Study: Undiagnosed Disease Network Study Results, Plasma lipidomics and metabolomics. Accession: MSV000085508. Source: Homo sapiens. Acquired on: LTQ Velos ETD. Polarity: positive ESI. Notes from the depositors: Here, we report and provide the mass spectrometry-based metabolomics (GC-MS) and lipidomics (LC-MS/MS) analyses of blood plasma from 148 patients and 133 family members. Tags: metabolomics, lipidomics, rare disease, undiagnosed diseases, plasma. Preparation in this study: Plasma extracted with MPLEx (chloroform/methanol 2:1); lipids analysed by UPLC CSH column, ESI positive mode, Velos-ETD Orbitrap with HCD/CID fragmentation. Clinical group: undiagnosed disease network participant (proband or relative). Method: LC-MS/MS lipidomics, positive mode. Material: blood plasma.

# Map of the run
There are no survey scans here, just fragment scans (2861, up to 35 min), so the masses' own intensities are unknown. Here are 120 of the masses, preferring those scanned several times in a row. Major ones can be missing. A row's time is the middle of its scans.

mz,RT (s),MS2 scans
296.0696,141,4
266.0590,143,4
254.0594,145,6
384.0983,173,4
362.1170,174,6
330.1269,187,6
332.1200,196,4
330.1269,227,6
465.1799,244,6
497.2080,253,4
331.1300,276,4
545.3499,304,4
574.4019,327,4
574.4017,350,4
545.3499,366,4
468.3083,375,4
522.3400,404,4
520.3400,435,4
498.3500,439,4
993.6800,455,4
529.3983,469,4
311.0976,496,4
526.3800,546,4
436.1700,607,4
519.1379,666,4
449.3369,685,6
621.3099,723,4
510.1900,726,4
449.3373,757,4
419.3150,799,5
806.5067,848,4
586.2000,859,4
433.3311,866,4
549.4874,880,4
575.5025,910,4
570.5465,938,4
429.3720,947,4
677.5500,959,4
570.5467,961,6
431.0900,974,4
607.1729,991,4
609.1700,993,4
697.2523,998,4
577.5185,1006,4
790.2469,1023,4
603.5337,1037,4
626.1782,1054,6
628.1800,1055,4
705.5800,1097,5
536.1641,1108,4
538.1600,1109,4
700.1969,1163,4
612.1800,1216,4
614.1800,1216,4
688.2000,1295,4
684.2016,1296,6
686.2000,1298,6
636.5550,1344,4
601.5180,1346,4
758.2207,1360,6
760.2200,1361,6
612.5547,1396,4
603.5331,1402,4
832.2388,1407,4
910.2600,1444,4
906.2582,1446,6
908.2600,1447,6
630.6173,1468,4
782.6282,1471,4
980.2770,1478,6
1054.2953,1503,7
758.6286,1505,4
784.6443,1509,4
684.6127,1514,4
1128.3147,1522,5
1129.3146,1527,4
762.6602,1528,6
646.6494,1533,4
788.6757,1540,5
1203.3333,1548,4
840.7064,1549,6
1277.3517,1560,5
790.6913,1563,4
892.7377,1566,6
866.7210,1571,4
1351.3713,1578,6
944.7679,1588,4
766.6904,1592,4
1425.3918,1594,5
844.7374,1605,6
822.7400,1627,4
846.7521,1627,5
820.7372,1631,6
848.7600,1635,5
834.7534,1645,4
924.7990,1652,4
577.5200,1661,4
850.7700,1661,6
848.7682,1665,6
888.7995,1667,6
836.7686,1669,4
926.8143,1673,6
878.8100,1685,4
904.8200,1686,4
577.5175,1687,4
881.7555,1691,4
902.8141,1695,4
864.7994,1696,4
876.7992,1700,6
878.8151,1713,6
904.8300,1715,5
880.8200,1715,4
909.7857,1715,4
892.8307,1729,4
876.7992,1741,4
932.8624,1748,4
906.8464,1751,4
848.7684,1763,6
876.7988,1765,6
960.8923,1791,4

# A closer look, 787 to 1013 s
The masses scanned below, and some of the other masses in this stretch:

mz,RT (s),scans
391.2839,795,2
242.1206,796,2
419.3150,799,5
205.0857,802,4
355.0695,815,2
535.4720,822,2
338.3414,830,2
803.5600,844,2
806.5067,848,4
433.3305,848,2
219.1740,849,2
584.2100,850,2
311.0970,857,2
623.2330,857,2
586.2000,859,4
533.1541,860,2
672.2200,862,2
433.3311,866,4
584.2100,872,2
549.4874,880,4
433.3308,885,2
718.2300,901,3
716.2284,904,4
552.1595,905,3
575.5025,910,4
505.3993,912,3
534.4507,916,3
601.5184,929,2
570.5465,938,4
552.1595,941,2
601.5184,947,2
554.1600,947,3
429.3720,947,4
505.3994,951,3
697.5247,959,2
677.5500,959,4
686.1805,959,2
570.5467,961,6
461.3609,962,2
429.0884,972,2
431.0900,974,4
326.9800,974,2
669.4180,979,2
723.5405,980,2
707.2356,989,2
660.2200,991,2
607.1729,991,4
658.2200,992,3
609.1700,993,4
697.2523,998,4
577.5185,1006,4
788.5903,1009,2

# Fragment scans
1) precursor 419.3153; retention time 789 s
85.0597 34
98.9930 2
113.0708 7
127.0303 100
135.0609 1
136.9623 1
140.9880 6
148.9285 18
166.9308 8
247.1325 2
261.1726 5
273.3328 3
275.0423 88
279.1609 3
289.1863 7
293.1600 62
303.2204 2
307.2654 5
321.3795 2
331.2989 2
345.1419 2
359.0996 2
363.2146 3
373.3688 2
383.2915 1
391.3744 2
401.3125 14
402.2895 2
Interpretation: Composition C26H43O4+; not identified further. A better scan would help confirm this. Some main peaks are unassigned, so the spectrum may be mixed.

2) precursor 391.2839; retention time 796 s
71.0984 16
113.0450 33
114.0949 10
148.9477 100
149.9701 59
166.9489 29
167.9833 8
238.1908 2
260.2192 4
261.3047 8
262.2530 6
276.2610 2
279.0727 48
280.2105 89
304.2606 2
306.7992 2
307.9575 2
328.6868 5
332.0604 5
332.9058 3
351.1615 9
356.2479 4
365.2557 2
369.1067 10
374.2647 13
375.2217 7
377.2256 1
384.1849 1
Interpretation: Tentative composition C24H39O4+. A better scan would help confirm this. Some main peaks are unassigned, so the spectrum may be mixed.

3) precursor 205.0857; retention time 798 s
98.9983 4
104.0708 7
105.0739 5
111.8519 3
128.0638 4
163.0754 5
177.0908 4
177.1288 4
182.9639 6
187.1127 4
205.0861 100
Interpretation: Tentative composition C12H13O3+. A better scan would help confirm this.

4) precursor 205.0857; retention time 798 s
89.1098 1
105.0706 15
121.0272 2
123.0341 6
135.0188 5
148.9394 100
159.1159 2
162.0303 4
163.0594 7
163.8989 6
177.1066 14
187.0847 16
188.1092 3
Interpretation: Tentative composition C12H13O3+. A better scan would help confirm this. Some main peaks are unassigned, so the spectrum may be mixed.

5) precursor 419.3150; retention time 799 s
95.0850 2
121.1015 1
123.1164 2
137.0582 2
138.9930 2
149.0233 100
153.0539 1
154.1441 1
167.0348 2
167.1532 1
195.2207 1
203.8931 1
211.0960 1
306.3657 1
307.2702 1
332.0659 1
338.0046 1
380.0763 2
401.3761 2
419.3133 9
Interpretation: Ion C26H43O4+, likely [M+H]+ of C26H42O4; structure open. Estimated probability 0.75.
Candidates for C26H42O4 [M+H]+, with the chance of each: Diisononyl phthalate, CC(C)CCCCCCOC(=O)c1ccccc1C(=O)OCCCCCCC(C)C (0.14); CCCCC(C)COC(=O)c1ccccc1C(=O)OCCC(C)CC(C)CCCC (0.11); Dinonyl phthalate, CCCCCCCCCOC(=O)c1ccccc1C(=O)OCCCCCCCCC (0.08); Octyl decyl phthalate, CCCCCCCCCCOC(=O)c1ccccc1C(=O)OCCCCCCCC (0.07); 1-O-heptyl 2-O-(9-methyldecyl) benzene-1,2-dicarboxylate, CCCCCCCOC(=O)c1ccccc1C(=O)OCCCCCCCCC(C)C (0.05); none of these (0.55)

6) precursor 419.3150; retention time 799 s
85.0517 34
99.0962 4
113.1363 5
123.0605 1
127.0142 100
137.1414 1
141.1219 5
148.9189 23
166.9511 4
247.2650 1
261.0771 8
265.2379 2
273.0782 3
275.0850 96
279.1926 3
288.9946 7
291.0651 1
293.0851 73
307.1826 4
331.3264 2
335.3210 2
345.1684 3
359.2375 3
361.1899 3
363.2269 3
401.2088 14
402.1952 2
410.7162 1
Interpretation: Composition C26H43O4+; not identified further. A better scan would help confirm this. Some main peaks are unassigned, so the spectrum may be mixed.

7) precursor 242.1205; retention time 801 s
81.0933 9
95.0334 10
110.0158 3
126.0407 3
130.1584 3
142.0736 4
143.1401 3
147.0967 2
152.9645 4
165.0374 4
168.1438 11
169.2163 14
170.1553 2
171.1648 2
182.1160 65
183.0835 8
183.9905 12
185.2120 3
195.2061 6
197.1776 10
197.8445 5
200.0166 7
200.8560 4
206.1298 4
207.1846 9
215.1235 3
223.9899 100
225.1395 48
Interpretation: Tentative composition C12H20NO2S+. A better scan would help confirm this. Some main peaks are unassigned, so the spectrum may be mixed.

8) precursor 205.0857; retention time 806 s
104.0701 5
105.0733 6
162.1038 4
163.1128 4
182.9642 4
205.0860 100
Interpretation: Tentative composition C12H13O3+. A better scan would help confirm this.

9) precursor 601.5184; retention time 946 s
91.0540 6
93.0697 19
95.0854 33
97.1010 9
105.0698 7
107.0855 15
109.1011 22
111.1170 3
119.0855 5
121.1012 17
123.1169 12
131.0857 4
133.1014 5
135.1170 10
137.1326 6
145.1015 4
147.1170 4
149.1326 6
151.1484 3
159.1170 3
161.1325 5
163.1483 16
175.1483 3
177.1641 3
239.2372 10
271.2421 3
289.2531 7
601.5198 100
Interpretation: Assigned ions: 163.1483 C12H19+, 121.1012 C9H13+, 109.1011 C8H13+, 107.0855 C8H11+, 95.0854 C7H11+, 93.0697 C7H9+. Ion C39H69O4+, likely [M+H-H2O]+ of C39H70O5; structure open. Estimated probability 0.96.

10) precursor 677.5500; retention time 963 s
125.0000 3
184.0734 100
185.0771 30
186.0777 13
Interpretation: Likely inorganic or metal-containing ion. A better scan would help confirm this. Estimated probability 0.78.

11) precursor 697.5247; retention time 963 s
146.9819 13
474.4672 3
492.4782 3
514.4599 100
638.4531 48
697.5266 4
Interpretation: [M+Na]+ of SM 32:1;O2, C37H75N2O6P. Estimated probability 0.97.

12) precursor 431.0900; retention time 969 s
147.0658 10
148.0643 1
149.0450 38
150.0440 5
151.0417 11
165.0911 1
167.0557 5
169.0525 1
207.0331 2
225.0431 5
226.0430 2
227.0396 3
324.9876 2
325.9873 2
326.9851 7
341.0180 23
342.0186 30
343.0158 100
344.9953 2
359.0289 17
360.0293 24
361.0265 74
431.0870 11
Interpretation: Likely inorganic or metal-containing ion. A better scan would help confirm this. Estimated probability 0.78.

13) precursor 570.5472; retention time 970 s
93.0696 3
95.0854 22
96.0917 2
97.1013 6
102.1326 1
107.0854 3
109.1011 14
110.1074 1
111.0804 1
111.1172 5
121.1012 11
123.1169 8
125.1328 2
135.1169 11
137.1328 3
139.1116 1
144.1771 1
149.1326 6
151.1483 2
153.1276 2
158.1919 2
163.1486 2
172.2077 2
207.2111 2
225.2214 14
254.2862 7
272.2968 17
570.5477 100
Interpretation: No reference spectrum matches. Formula: undetermined. Small ions: 135.1169 C10H15+, 123.1169 C9H15+, 121.1012 C9H13+, 109.1011 C8H13+, 95.0854 C7H11+.

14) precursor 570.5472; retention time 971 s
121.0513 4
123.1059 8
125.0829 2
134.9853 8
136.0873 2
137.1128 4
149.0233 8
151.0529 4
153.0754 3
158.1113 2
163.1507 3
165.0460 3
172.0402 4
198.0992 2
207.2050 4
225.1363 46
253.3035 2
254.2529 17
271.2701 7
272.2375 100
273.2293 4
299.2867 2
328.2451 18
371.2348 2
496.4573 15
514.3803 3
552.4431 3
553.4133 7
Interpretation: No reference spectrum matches. Tentative formulas, best first: C35H72NO4+, score 0.26.

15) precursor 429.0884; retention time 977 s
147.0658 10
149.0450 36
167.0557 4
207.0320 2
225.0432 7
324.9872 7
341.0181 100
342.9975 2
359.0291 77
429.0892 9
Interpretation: Likely siloxane background ion. Estimated probability 0.95.

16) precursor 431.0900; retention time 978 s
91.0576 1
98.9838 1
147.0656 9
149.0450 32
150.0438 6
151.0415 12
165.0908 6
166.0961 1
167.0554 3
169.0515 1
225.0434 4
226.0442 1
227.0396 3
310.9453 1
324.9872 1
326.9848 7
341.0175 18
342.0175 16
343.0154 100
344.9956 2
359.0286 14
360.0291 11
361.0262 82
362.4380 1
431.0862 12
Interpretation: Likely inorganic or metal-containing ion. A better scan would help confirm this. Estimated probability 0.78.

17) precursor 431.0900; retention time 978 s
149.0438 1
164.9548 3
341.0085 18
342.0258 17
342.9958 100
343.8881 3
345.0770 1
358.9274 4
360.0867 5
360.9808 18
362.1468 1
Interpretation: Likely inorganic or metal-containing ion. A better scan would help confirm this. Estimated probability 0.77.

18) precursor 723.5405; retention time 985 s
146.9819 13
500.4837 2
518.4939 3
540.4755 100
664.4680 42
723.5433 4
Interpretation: A weak lead: SM 34:2;O2, C39H77N2O6P, [M+Na]+. Estimated probability 0.55.

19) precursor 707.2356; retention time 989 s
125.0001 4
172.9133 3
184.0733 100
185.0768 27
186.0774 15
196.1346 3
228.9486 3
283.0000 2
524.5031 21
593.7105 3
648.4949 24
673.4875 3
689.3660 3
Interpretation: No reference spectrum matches. Tentative formulas, best first: C38H40KN2O9+, score 0.65. Top candidate: [M+K]+ of C38H40N2O9.

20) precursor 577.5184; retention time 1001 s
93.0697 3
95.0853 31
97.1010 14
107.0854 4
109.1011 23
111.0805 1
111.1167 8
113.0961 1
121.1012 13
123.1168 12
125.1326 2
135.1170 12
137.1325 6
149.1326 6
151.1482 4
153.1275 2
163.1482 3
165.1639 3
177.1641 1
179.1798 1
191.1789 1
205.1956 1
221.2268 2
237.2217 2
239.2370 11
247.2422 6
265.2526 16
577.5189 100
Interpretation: Composition C37H69O4+; not identified further. Estimated probability 1.00.

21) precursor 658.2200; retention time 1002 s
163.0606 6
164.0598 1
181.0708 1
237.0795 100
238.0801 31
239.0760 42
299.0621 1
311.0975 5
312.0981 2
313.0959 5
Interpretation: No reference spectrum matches. Tentative formulas, best first: C29H37N3NaO13+, score 0.18.

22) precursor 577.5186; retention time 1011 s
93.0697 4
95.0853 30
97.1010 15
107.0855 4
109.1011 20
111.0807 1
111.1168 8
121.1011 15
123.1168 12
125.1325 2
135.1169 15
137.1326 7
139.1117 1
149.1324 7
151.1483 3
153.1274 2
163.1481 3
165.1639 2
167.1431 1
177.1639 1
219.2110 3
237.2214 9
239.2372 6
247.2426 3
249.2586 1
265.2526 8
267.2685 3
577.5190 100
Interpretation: Assigned product ions: 109.1011 C8H13+, 97.1010 C7H13+, 95.0853 C7H11+. Composition C37H69O4+; not identified further. Estimated probability 1.00.

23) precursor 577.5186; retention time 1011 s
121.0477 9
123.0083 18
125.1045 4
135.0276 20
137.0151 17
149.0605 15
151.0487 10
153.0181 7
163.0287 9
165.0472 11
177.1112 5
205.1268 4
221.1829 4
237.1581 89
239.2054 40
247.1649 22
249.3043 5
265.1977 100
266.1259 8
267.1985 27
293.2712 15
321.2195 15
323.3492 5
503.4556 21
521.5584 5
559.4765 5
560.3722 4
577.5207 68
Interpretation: Composition C37H69O4+; not identified further. A better scan would help confirm this. Some main peaks are unassigned, so the spectrum may be mixed.

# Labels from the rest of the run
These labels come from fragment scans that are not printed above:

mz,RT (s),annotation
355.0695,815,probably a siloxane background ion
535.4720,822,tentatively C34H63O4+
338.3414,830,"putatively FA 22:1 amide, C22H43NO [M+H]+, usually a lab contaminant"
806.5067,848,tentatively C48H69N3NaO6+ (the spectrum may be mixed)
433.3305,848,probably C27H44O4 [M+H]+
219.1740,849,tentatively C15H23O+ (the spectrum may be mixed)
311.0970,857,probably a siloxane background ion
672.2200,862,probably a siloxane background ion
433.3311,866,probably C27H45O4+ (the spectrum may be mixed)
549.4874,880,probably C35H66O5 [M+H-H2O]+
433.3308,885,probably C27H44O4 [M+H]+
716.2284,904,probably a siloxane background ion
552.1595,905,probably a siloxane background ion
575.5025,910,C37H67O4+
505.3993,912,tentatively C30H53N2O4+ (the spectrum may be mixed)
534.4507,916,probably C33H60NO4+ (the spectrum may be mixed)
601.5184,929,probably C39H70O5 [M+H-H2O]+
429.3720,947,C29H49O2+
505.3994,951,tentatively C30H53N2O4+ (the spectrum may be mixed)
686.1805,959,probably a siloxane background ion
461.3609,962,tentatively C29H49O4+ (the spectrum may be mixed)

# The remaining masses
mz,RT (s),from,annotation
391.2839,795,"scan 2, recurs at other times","tentatively C24H39O4+ (the spectrum may be mixed) (perhaps background, or a peak's tail)"
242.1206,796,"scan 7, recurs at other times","tentatively C12H20NO2S+ (the spectrum may be mixed) (perhaps background, or a peak's tail)"
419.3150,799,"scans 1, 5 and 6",probably C26H42O4 [M+H]+
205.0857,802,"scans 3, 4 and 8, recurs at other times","tentatively C12H13O3+ (perhaps background, or a peak's tail)"
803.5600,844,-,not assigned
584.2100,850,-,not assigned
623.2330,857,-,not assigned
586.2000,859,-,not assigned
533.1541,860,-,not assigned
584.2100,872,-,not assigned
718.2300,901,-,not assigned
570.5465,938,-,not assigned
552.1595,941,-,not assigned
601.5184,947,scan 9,probably C39H70O5 [M+H-H2O]+
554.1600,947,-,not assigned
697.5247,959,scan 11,"SM 32:1;O2, C37H75N2O6P [M+Na]+"
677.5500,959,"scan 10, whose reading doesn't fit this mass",not assigned
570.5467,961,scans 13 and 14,not assigned
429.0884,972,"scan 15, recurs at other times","probably a siloxane background ion (perhaps background, or a peak's tail)"
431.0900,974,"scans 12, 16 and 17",probably an inorganic or metal-containing ion
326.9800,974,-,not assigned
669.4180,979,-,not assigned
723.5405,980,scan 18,"tentatively SM 34:2;O2, C39H77N2O6P [M+Na]+"
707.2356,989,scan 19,not assigned
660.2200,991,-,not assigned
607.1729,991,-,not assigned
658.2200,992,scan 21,not assigned
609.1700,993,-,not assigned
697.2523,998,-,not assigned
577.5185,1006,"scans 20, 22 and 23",C37H69O4+
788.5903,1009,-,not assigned